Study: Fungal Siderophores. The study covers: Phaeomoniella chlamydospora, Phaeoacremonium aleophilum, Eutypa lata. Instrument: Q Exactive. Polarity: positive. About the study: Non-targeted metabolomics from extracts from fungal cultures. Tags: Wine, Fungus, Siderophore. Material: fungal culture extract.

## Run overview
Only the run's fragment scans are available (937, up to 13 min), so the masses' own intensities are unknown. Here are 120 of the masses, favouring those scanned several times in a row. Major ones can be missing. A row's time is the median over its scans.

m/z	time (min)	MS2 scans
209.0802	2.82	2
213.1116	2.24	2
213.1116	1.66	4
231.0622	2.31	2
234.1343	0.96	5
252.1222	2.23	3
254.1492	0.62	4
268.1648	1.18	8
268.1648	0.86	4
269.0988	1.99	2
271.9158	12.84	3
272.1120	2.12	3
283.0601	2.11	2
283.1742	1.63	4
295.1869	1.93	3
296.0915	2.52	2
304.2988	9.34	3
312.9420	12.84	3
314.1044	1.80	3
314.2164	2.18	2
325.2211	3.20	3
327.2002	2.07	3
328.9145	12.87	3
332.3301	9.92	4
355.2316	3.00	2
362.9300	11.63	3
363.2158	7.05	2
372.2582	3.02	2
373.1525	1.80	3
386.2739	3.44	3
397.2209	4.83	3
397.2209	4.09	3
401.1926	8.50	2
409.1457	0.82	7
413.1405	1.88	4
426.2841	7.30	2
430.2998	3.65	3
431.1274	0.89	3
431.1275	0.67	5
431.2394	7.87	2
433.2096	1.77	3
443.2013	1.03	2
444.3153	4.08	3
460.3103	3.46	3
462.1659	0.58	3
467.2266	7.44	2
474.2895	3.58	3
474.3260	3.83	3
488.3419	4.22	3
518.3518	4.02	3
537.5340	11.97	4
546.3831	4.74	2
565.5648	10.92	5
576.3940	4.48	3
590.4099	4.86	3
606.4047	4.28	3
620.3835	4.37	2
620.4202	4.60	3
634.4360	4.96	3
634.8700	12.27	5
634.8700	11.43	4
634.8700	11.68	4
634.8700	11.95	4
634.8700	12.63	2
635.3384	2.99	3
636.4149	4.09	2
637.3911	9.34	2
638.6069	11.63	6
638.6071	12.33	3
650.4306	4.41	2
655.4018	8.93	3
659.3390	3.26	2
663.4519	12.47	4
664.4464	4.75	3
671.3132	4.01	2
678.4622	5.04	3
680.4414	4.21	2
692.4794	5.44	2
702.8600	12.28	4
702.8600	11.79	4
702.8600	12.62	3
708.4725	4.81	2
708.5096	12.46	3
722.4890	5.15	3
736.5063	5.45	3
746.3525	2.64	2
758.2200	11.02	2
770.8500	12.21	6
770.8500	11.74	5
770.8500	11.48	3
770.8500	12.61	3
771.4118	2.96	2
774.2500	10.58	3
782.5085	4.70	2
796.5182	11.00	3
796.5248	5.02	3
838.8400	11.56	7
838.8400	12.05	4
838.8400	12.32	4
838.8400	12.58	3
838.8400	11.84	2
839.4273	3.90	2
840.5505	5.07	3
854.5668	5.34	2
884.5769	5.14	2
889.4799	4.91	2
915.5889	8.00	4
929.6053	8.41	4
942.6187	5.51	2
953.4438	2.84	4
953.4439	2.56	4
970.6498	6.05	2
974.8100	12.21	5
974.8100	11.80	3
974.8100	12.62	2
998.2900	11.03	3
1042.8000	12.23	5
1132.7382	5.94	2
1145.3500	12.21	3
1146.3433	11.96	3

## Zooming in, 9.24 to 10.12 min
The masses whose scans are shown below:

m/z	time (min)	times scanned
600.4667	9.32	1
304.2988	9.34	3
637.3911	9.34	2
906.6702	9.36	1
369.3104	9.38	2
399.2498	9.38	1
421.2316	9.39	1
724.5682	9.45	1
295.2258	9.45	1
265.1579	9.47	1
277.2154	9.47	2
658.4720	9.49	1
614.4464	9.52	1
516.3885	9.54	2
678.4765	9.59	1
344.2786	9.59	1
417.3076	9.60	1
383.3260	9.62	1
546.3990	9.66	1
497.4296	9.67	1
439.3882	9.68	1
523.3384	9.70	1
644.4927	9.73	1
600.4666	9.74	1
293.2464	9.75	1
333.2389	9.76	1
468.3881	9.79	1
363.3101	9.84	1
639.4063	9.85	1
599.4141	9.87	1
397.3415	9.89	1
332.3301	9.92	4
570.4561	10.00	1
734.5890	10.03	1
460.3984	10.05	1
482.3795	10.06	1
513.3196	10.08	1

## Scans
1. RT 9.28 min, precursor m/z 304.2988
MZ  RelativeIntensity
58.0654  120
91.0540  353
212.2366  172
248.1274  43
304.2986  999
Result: [M]+ of C21H38N: Benzododecinium, CCCCCCCCCCCC[N+](C)(C)Cc1ccccc1, or an isomer much like it. Likely class: Benzene and substituted derivatives.
Assigned peaks:
  58.0654 C3H8N+
  91.0540 C7H7+
  212.2366 C14H30N+ (loss of C7H8)
  304.2986 C21H38N+ (precursor)

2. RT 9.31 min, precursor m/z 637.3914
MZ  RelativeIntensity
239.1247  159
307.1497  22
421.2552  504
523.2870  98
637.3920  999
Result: Not annotated.

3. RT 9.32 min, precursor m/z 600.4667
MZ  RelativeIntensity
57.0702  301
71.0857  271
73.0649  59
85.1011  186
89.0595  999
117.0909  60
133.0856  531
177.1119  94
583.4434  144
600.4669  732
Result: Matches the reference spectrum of Polidocanol. Formula C30H62O10, ion [M+NH4]+, structure CCCCCCCCCCCCOCCOCCOCCOCCOCCOCCOCCOCCOCCO. Chain, branch and double-bond positions are not determined. Belongs to Organic oxygen compounds > Organooxygen compounds.
Assigned peaks:
  57.0702 C4H9+
  71.0857 C5H11+
  73.0649 C4H9O+
  85.1011 C6H13+
  89.0595 C4H9O2+
  117.0909 C6H13O2+
  133.0856 C6H13O3+
  177.1119 C8H17O4+
  600.4669 C30H66NO10+ (precursor)

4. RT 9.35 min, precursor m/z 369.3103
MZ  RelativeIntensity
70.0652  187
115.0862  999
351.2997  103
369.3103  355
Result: [M+H-H2O]+ of C21H42N2O4; a weak lead is 3-hydroxyhexadecanoyl ornithine, CCCCCCCCCCCCCC(O)CC(=O)NC(CCCN)C(=O)O or something close to it. Likely class: Carboxylic acids and derivatives.
Assigned peaks:
  70.0652 C4H8N+
  115.0862 C5H11N2O+
  351.2997 C21H39N2O2+ (loss of H2O)
  369.3103 C21H41N2O3+ (precursor)
Structure candidates, most likely first:
  3-hydroxyhexadecanoyl ornithine, CCCCCCCCCCCCCC(O)CC(=O)NC(CCCN)C(=O)O as [M+H-H2O]+, p=0.06
  3-hydroxy-N-[(3R)-2-oxopiperidin-3-yl]hexadecanamide, CCCCCCCCCCCCCC(O)CC(=O)NC1CCCNC1=O as [M+H]+, p=0.05
  something else, p=0.89

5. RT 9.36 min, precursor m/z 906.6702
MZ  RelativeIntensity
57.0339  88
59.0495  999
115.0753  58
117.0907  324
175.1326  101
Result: [M+NH4]+ of C45H92O16, probably CC(O)COC(C)COC(C)COC(C)COC(C)COC(C)COC(C)COC(C)COC(C)COC(C)COC(C)COC(C)COC(C)COC(C)COC(C)CO. Likely class: Organooxygen compounds.
Assigned peaks:
  57.0339 C3H5O+
  59.0495 C3H7O+
  115.0753 C6H11O2+
  117.0907 C6H13O2+
  175.1326 C9H19O3+
Structure candidates for C45H92O16 [M+NH4]+, most likely first:
  CC(O)COC(C)COC(C)COC(C)COC(C)COC(C)COC(C)COC(C)COC(C)COC(C)COC(C)COC(C)COC(C)COC(C)COC(C)CO, p=0.78
  something else, p=0.22

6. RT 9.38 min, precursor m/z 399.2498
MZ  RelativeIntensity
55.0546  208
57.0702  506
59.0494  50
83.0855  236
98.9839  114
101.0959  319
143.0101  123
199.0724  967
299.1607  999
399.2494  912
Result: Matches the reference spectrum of Tri(butoxyethyl)phosphate. Formula C18H39O7P, ion [M+H]+, structure O(CCOCCCC)P(=O)(OCCOCCCC)OCCOCCCC. Compound class: Organic acids and derivatives / Organic phosphoric acids and derivatives.
Assigned peaks:
  55.0546 C4H7+
  57.0702 C4H9+
  59.0494 C3H7O+
  83.0855 C6H11+
  98.9839 H4O4P+
  101.0959 C6H13O+
  143.0101 C2H8O5P+
  199.0724 C6H16O5P+
  299.1607 C12H28O6P+
  399.2494 C18H40O7P+ (precursor)

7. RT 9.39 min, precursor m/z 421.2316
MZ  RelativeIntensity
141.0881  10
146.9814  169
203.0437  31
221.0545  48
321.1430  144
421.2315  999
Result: Elutes with scan 6, and together they fit one molecule, C18H39O7P, as [M+H]+ there and [M+Na]+ here. That would make the ion C18H39NaO7P+.
Assigned peaks:
  141.0881 C6H14NaO2+
  146.9814 C2H5NaO4P+
  203.0437 C6H13NaO4P+
  221.0545 C6H15NaO5P+
  321.1430 C12H27NaO6P+
  421.2315 C18H39NaO7P+ (precursor)
Structure candidates for C18H39O7P [M+Na]+, most likely first:
  Tri(butoxyethyl)phosphate, CCCCOCCOP(=O)(OCCOCCCC)OCCOCCCC, p=0.17
  something else, p=0.83

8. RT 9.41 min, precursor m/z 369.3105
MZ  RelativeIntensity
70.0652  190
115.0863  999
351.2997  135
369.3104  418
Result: [M+H-H2O]+ of C21H42N2O4; a weak lead is 3-hydroxyhexadecanoyl ornithine, CCCCCCCCCCCCCC(O)CC(=O)NC(CCCN)C(=O)O or something close to it. Likely class: Carboxylic acids and derivatives.
Assigned peaks:
  70.0652 C4H8N+
  115.0863 C5H11N2O+
  351.2997 C21H39N2O2+ (loss of H2O)
  369.3104 C21H41N2O3+ (precursor)
Structure candidates, most likely first:
  3-hydroxyhexadecanoyl ornithine, CCCCCCCCCCCCCC(O)CC(=O)NC(CCCN)C(=O)O as [M+H-H2O]+, p=0.06
  3-hydroxy-N-[(3R)-2-oxopiperidin-3-yl]hexadecanamide, CCCCCCCCCCCCCC(O)CC(=O)NC1CCCNC1=O as [M+H]+, p=0.05
  something else, p=0.89

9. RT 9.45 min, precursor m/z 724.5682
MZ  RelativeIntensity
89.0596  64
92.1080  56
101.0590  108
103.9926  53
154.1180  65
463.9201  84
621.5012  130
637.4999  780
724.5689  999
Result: Low-mass fragments fit 101.0590 C5H9O2+, 89.0596 C4H9O2+.

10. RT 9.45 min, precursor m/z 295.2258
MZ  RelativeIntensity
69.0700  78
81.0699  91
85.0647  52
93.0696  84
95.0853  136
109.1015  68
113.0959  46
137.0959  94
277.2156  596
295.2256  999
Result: The ion is C18H31O3+. This scan alone may not settle the call.
Assigned peaks:
  69.0700 C5H9+
  81.0699 C6H9+
  85.0647 C5H9O+
  93.0696 C7H9+
  95.0853 C7H11+
  109.1015 C8H13+
  113.0959 C7H13O+
  137.0959 C9H13O+
  277.2156 C18H29O2+ (loss of H2O)
  295.2256 C18H31O3+ (precursor)

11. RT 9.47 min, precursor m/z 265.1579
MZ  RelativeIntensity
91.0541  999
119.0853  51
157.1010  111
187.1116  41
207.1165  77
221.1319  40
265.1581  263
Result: The ion is C19H21O+.
Assigned peaks:
  91.0541 C7H7+
  119.0853 C9H11+
  157.1010 C12H13+
  187.1116 C13H15O+ (loss of C6H6)
  207.1165 C16H15+ (loss of C3H6O)
  221.1319 C17H17+ (loss of C2H4O)
  265.1581 C19H21O+ (precursor)

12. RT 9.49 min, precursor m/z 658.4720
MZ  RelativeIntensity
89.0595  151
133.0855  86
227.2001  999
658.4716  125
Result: [M+NH4]+ of C32H64O12; probably CCCCCCCCCCCC(=O)OCCOCCOCCOCCOCCOCCOCCOCCOCCOCCO or a near isomer. Likely class: Fatty Acyls.
Assigned peaks:
  89.0595 C4H9O2+
  133.0855 C6H13O3+
  227.2001 C14H27O2+
  658.4716 C32H68NO12+ (precursor)

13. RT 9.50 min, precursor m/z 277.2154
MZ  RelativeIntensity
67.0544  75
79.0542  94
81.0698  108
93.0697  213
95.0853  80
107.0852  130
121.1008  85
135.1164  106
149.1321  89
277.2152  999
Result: The ion is C18H29O2+.
Assigned peaks:
  67.0544 C5H7+
  79.0542 C6H7+
  81.0698 C6H9+
  93.0697 C7H9+
  95.0853 C7H11+
  107.0852 C8H11+
  121.1008 C9H13+
  135.1164 C10H15+
  149.1321 C11H17+
  277.2152 C18H29O2+ (precursor)

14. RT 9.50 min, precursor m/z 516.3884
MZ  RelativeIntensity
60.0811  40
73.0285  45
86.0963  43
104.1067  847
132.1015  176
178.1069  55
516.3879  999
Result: Tentative composition C28H54NO7+.
Assigned peaks:
  60.0811 C3H10N+
  73.0285 C3H5O2+
  86.0963 C5H12N+
  104.1067 C5H14NO+
  132.1015 C6H14NO2+
  178.1069 C7H16NO4+
  516.3879 C28H54NO7+ (precursor)

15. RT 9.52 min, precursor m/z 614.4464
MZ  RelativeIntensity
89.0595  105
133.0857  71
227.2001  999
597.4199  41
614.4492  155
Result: [M+NH4]+ of C30H60O11; probably CCCCCCCCCCCC(=O)OCCOCCOCCOCCOCCOCCOCCOCCOCCO or a near isomer. Likely class: Fatty Acyls.
Assigned peaks:
  89.0595 C4H9O2+
  133.0857 C6H13O3+
  227.2001 C14H27O2+
  597.4199 C30H61O11+ (loss of NH3)
  614.4492 C30H64NO11+ (precursor)

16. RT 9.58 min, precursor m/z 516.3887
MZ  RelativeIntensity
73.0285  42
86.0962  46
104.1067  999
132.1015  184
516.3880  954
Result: [M+H]+ of C28H53NO7; a weak lead is LDGCC 18:1, CCCCCCCCC=CCCCCCCCC(=O)OCC(O)COC(OCC[N+](C)(C)C)C(=O)[O-] or something close to it.
Assigned peaks:
  73.0285 C3H5O2+
  86.0962 C5H12N+
  104.1067 C5H14NO+
  132.1015 C6H14NO2+
  516.3880 C28H54NO7+ (precursor)

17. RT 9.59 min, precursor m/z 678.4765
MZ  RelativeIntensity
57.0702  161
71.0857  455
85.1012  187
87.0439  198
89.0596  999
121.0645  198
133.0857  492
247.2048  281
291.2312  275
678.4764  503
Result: Ion C35H68NO11+, likely [M+NH4]+ of C35H64O11; structure open. Likely class: Phenol ethers.
Assigned peaks:
  57.0702 C4H9+
  71.0857 C5H11+
  85.1012 C6H13+
  87.0439 C4H7O2+
  89.0596 C4H9O2+
  121.0645 C8H9O+
  133.0857 C6H13O3+
  247.2048 C17H27O+
  291.2312 C19H31O2+
  678.4764 C35H68NO11+ (precursor)
Structure candidates for C35H64O11 [M+NH4]+, most likely first:
  CCCCCCCCCc1ccc(OCCOCCOCCOCCOCCOCCOCCOCCOCCOCCO)cc1, p=0.29
  CCCCCCC(C)(C)c1ccc(OCCOCCOCCOCCOCCOCCOCCOCCOCCOCCO)cc1, p=0.14
  CC(C)C(C)CC(C)(C)c1ccc(OCCOCCOCCOCCOCCOCCOCCOCCOCCOCCO)cc1, p=0.06
  CC(C)CCCCCCc1ccc(OCCOCCOCCOCCOCCOCCOCCOCCOCCOCCO)cc1, p=0.03
  something else, p=0.48

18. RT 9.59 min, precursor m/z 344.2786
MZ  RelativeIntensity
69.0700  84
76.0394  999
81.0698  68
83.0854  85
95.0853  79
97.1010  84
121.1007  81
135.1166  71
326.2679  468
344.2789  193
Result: The ion is C19H38NO4+. Likely class: Carboxylic acids and derivatives.
Assigned peaks:
  69.0700 C5H9+
  76.0394 C2H6NO2+
  81.0698 C6H9+
  83.0854 C6H11+
  95.0853 C7H11+
  97.1010 C7H13+
  121.1007 C9H13+
  135.1166 C10H15+
  326.2679 C19H36NO3+ (loss of H2O)
  344.2789 C19H38NO4+ (precursor)

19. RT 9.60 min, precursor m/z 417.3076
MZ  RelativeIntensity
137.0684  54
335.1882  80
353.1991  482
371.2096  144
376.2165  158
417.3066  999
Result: The ion is C23H42N2NaO3+. Another ion of the same compound would help confirm this.

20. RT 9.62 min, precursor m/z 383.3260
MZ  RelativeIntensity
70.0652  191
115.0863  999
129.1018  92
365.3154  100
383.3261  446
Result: Ion C22H43N2O3+, likely [M+H]+ of C22H42N2O3; structure open. Likely class: Carboxylic acids and derivatives.
Assigned peaks:
  70.0652 C4H8N+
  115.0863 C5H11N2O+
  129.1018 C6H13N2O+
  365.3154 C22H41N2O2+ (loss of H2O)
  383.3261 C22H43N2O3+ (precursor)
Structure candidates for C22H42N2O3 [M+H]+, most likely first:
  CCCCCCCCCCCCCCC(O)CC(=O)NC1CCCNC1=O (in silico), p=0.22
  something else, p=0.78

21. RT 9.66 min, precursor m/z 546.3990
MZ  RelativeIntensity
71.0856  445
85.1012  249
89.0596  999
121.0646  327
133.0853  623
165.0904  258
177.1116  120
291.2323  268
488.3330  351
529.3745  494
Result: [M+NH4]+ of C29H52O8; best candidate, uncertain: CCCCCCCCCc1ccc(OCCOCCOCCOCCOCCOCCOCCO)cc1. Likely class: Phenol ethers.
Assigned peaks:
  71.0856 C5H11+
  85.1012 C6H13+
  121.0646 C8H9O+
  165.0904 C10H13O2+
Structure candidates for C29H52O8 [M+NH4]+, most likely first:
  CCCCCCCCCc1ccc(OCCOCCOCCOCCOCCOCCOCCO)cc1, p=0.54
  CCCCCCC(C)(C)c1ccc(OCCOCCOCCOCCOCCOCCOCCO)cc1, p=0.09
  CCC(C)CCC(CC)c1ccc(OCCOCCOCCOCCOCCOCCOCCO)cc1, p=0.04
  something else, p=0.33

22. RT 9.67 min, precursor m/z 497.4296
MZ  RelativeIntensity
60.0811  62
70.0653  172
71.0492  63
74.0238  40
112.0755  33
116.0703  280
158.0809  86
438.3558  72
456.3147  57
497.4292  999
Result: Tentative composition C29H57N2O4+. Likely class: Carboxylic acids and derivatives.
Assigned peaks:
  60.0811 C3H10N+
  70.0653 C4H8N+
  71.0492 C4H7O+
  74.0238 C2H4NO2+
  112.0755 C6H10NO+
  116.0703 C5H10NO2+
  158.0809 C7H12NO3+
  438.3558 C26H48NO4+ (loss of C3H9N)
  497.4292 C29H57N2O4+ (precursor)

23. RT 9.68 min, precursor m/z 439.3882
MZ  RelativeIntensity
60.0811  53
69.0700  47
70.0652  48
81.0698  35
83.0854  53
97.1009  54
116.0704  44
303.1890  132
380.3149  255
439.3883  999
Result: Precursor loses C3H9N to 380.3149. Low-mass fragments fit 116.0704 C5H10NO2+, 97.1009 C7H13+, 83.0854 C6H11+, 81.0698 C6H9+, 70.0652 C4H8N+, 69.0700 C5H9+, 60.0811 C3H10N+. Possible markers: 70.0652 (proline immonium).

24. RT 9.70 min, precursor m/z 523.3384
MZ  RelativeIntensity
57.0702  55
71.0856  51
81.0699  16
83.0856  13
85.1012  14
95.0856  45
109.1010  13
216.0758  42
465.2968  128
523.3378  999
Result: Candidate ion formulas, none certain: C26H52O8P+ 0.82; C31H48NaO5+ 0.13. The first would be C26H51O8P as [M+H]+. If C26H52O8P+: peaks explained: 465.2968 C23H46O7P+, 109.1010 C8H13+, 95.0856 C7H11+, 85.1012 C6H13+, 83.0856 C6H11+, 81.0699 C6H9+, 71.0856 C5H11+, 57.0702 C4H9+.

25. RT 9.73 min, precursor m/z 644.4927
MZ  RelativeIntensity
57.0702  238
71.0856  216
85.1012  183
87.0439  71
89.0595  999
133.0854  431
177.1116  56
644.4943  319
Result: [M+NH4]+ of C32H66O11; a weak lead is CCCCCCCCCCCCOCCOCCOCCOCCOCCOCCOCCOCCOCCOCCO or something close to it. Likely class: Organooxygen compounds.
Assigned peaks:
  57.0702 C4H9+
  71.0856 C5H11+
  85.1012 C6H13+
  87.0439 C4H7O2+
  89.0595 C4H9O2+
  133.0854 C6H13O3+
  177.1116 C8H17O4+
  644.4943 C32H70NO11+ (precursor)

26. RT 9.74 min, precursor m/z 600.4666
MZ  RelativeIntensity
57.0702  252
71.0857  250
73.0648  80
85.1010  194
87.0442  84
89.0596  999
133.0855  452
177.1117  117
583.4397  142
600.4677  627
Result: [M+NH4]+ of Polidocanol (C30H62O10); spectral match. C(CCCCCCCCCCC)OCCOCCOCCOCCOCCOCCOCCOCCOCCO Chain isomers are possible. (Organic oxygen compounds > Organooxygen compounds).
Assigned peaks:
  57.0702 C4H9+
  71.0857 C5H11+
  73.0648 C4H9O+
  85.1010 C6H13+
  89.0596 C4H9O2+
  133.0855 C6H13O3+
  177.1117 C8H17O4+
  583.4397 C30H63O10+ (loss of NH3)
  600.4677 C30H66NO10+ (precursor)

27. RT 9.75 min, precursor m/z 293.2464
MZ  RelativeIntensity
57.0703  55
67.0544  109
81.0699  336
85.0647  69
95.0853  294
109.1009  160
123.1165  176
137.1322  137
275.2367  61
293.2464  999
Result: A weak lead: FA 18:3 methyl ester, C19H32O2, [M+H]+.
Assigned peaks:
  57.0703 C4H9+
  67.0544 C5H7+
  81.0699 C6H9+
  85.0647 C5H9O+
  95.0853 C7H11+
  109.1009 C8H13+
  123.1165 C9H15+
  137.1322 C10H17+
  275.2367 C19H31O+ (loss of H2O)
  293.2464 C19H33O2+ (precursor)

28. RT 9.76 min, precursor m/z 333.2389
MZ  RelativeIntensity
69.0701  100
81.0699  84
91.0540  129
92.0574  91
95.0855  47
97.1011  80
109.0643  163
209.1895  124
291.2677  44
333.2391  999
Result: Low-mass fragments fit 109.0643 C7H9O+, 97.1011 C7H13+, 95.0855 C7H11+, 91.0540 C7H7+, 81.0699 C6H9+, 69.0701 C5H9+. Possible markers: 91.0540 (benzyl or tropylium).

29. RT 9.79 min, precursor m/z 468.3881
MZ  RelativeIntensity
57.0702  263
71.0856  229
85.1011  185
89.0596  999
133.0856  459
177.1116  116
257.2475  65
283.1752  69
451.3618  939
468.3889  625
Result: [M+NH4]+ of C24H50O7; a weak lead is Hexaethylene glycol monododecyl ether, CCCCCCCCCCCCOCCOCCOCCOCCOCCOCCO or something close to it. Likely class: Organooxygen compounds.
Assigned peaks:
  57.0702 C4H9+
  71.0856 C5H11+
  85.1011 C6H13+
  257.2475 C16H33O2+
  283.1752 C12H27O7+
  451.3618 C24H51O7+ (loss of NH3)
  468.3889 C24H54NO7+ (precursor)

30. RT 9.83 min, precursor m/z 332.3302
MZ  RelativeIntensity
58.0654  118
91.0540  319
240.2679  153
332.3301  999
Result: [M]+ of C23H42N: Benzyl-dimethyl-tetradecylammonium, CCCCCCCCCCCCCC[N+](C)(C)Cc1ccccc1, or an isomer much like it. Likely class: Benzene and substituted derivatives.
Assigned peaks:
  58.0654 C3H8N+
  91.0540 C7H7+
  240.2679 C16H34N+ (loss of C7H8)
  332.3301 C23H42N+ (precursor)

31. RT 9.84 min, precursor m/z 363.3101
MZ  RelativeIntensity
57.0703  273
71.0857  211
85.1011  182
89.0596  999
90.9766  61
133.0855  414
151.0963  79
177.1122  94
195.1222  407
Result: Putatively 3,6,9,12-Tetraoxatetracosan-1-ol (C20H42O5, [M+H]+): CCCCCCCCCCCCOCCOCCOCCOCCO The spectrum does not place double bonds or branches.
Assigned peaks:
  57.0703 C4H9+
  71.0857 C5H11+
  85.1011 C6H13+
  151.0963 C6H15O4+
  195.1222 C8H19O5+

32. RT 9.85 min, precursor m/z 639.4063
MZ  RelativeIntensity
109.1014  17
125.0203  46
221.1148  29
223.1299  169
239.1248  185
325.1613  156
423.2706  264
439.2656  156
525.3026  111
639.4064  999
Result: Ion C33H60NaO10+, likely [M+Na]+ of C33H60O10; structure open.
Assigned peaks:
  109.1014 C8H13+
  125.0203 C4H6NaO3+
  221.1148 C11H18NaO3+
  223.1299 C11H20NaO3+
  239.1248 C11H20NaO4+
  325.1613 C15H26NaO6+
  423.2706 C22H40NaO6+
  439.2656 C22H40NaO7+
  525.3026 C26H46NaO9+
  639.4064 C33H60NaO10+ (precursor)

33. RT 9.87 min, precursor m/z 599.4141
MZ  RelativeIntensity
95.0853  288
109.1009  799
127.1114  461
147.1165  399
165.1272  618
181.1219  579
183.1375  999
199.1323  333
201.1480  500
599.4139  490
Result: Ion C33H59O9+, likely [M+H]+ of C33H58O9; structure open.
Assigned peaks:
  95.0853 C7H11+
  109.1009 C8H13+
  127.1114 C8H15O+
  147.1165 C11H15+
  165.1272 C11H17O+
  181.1219 C11H17O2+
  183.1375 C11H19O2+
  199.1323 C11H19O3+
  201.1480 C11H21O3+
  599.4139 C33H59O9+ (precursor)

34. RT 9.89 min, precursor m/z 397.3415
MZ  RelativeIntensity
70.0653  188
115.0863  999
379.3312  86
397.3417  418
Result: Ion C23H45N2O3+, likely [M+H]+ of C23H44N2O3; structure open. Likely class: Carboxylic acids and derivatives.
Assigned peaks:
  70.0653 C4H8N+
  115.0863 C5H11N2O+
  379.3312 C23H43N2O2+ (loss of H2O)
  397.3417 C23H45N2O3+ (precursor)

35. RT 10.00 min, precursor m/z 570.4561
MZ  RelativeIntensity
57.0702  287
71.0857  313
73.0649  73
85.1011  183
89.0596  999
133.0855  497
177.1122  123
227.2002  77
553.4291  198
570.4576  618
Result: [M+NH4]+ of C29H60O9; a weak lead is CCCCCCCCCCCCCOCCOCCOCCOCCOCCOCCOCCOCCO or something close to it. Likely class: Organooxygen compounds.
Assigned peaks:
  57.0702 C4H9+
  71.0857 C5H11+
  73.0649 C4H9O+
  85.1011 C6H13+
  89.0596 C4H9O2+
  133.0855 C6H13O3+
  177.1122 C8H17O4+
  227.2002 C14H27O2+
  553.4291 C29H61O9+ (loss of NH3)
  570.4576 C29H64NO9+ (precursor)
Structure candidates for C29H60O9 [M+NH4]+, most likely first:
  CCCCCCCCCCCCCOCCOCCOCCOCCOCCOCCOCCOCCO, p=0.41
  CC(C)CCCCCCCCCCOCCOCCOCCOCCOCCOCCOCCOCCO, p=0.10
  something else, p=0.49

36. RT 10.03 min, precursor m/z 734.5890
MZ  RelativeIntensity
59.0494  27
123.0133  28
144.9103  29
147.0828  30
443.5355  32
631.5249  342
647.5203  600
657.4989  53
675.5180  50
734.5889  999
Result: Candidate ion formulas, none certain: C42H81NNaO7+ 0.17.

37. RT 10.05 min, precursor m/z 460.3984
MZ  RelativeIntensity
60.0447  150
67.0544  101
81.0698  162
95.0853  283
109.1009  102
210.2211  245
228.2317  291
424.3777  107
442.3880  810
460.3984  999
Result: A weak lead: Cer 26:0;O4, C26H53NO5, [M+H]+.
Assigned peaks:
  60.0447 C2H6NO+
  67.0544 C5H7+
  81.0698 C6H9+
  95.0853 C7H11+
  109.1009 C8H13+
  210.2211 C14H28N+
  228.2317 C14H30NO+
  424.3777 C26H50NO3+ (loss of 2 H2O)
  442.3880 C26H52NO4+ (loss of H2O)
  460.3984 C26H54NO5+ (precursor)

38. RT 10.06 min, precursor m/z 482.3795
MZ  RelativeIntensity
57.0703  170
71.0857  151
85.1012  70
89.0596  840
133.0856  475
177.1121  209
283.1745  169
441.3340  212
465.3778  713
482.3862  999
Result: Appears at about the same time as scan 37, and together they fit one molecule, C26H53NO5, as [M+H]+ there and [M+Na]+ here. Going by this scan only: Low-mass fragments fit 133.0856 C6H13O3+, 89.0596 C4H9O2+, 85.1012 C6H13+, 71.0857 C5H11+. Possible markers: 133.0856 (polyethylene glycol unit), 89.0596 (polyethylene glycol unit).

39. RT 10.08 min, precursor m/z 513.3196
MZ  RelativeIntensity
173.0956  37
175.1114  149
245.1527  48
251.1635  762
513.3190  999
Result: Formula only (level 4): ion C31H45O6+; adduct uncertain.
Assigned peaks:
  173.0956 C12H13O+
  175.1114 C12H15O+
  245.1527 C16H21O2+
  251.1635 C15H23O3+
  513.3190 C31H45O6+ (precursor)

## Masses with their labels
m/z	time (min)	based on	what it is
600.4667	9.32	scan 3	putatively Polidocanol or an isomer, C30H62O10 [M+NH4]+, usually a lab contaminant
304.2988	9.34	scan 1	Benzododecinium or an isomer, C21H38N [M]+, usually a lab contaminant
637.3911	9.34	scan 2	no label
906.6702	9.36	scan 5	likely CC(O)COC(C)COC(C)COC(C)COC(C)COC(C)COC(C)COC(C)COC(C)COC(C)COC(C)COC(C)COC(C)COC(C)COC(C)CO, C45H92O16 [M+NH4]+, usually a lab contaminant
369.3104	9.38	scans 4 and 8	tentatively 3-hydroxyhexadecanoyl ornithine or an isomer, C21H42N2O4 [M+H-H2O]+
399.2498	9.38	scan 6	putatively Tri(butoxyethyl)phosphate, C18H39O7P [M+H]+, usually a lab contaminant
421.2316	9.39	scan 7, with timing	probably [M+Na]+ of the molecule that gives 399.2498 (putatively Tri(butoxyethyl)phosphate), usually a lab contaminant
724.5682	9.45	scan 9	no label
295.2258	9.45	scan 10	probably C18H31O3+
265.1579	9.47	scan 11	C19H21O+
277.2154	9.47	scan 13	C18H29O2+
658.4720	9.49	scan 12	likely CCCCCCCCCCCC(=O)OCCOCCOCCOCCOCCOCCOCCOCCOCCOCCO or an isomer, C32H64O12 [M+NH4]+, usually a lab contaminant
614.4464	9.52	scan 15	likely CCCCCCCCCCCC(=O)OCCOCCOCCOCCOCCOCCOCCOCCOCCO or an isomer, C30H60O11 [M+NH4]+, usually a lab contaminant
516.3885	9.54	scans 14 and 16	tentatively LDGCC 18:1 or an isomer, C28H53NO7 [M+H]+
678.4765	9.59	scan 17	probably C35H64O11 [M+NH4]+
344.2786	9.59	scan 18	C19H38NO4+
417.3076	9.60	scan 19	probably C23H42N2NaO3+
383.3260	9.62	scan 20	probably C22H42N2O3 [M+H]+
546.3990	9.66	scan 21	tentatively CCCCCCCCCc1ccc(OCCOCCOCCOCCOCCOCCOCCO)cc1, C29H52O8 [M+NH4]+, usually a lab contaminant
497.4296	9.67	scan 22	tentatively C29H57N2O4+
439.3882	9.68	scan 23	no label
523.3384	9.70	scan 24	no label
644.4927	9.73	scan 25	tentatively CCCCCCCCCCCCOCCOCCOCCOCCOCCOCCOCCOCCOCCOCCO or an isomer, C32H66O11 [M+NH4]+, usually a lab contaminant
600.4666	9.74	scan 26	putatively Polidocanol or an isomer, C30H62O10 [M+NH4]+, usually a lab contaminant
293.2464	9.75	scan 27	tentatively FA 18:3 methyl ester, C19H32O2 [M+H]+
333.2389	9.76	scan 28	no label
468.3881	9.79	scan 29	tentatively Hexaethylene glycol monododecyl ether or an isomer, C24H50O7 [M+NH4]+, usually a lab contaminant
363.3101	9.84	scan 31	putatively 3,6,9,12-Tetraoxatetracosan-1-ol or an isomer, C20H42O5 [M+H]+, usually a lab contaminant
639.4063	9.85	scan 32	probably C33H60O10 [M+Na]+
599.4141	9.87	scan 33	probably C33H58O9 [M+H]+
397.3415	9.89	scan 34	probably C23H44N2O3 [M+H]+
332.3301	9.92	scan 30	Benzyl-dimethyl-tetradecylammonium or an isomer, C23H42N [M]+, usually a lab contaminant
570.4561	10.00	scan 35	tentatively CCCCCCCCCCCCCOCCOCCOCCOCCOCCOCCOCCOCCO or an isomer, C29H60O9 [M+NH4]+, usually a lab contaminant
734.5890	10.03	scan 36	no label
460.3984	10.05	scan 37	tentatively Cer 26:0;O4, C26H53NO5 [M+H]+
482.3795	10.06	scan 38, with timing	probably [M+Na]+ of the molecule that gives 460.3984 (tentatively Cer 26:0;O4)
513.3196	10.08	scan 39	C31H45O6+

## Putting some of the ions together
- At 9.38 min, 2 masses probably come from one molecule, putatively Tri(butoxyethyl)phosphate (C18H39O7P), usually a lab contaminant: 399.2498 [M+H]+ and 421.2316 [M+Na]+.
- At 10.05 min, 2 masses probably come from one molecule, tentatively Cer 26:0;O4 (C26H53NO5): 460.3984 [M+H]+ and 482.3795 [M+Na]+.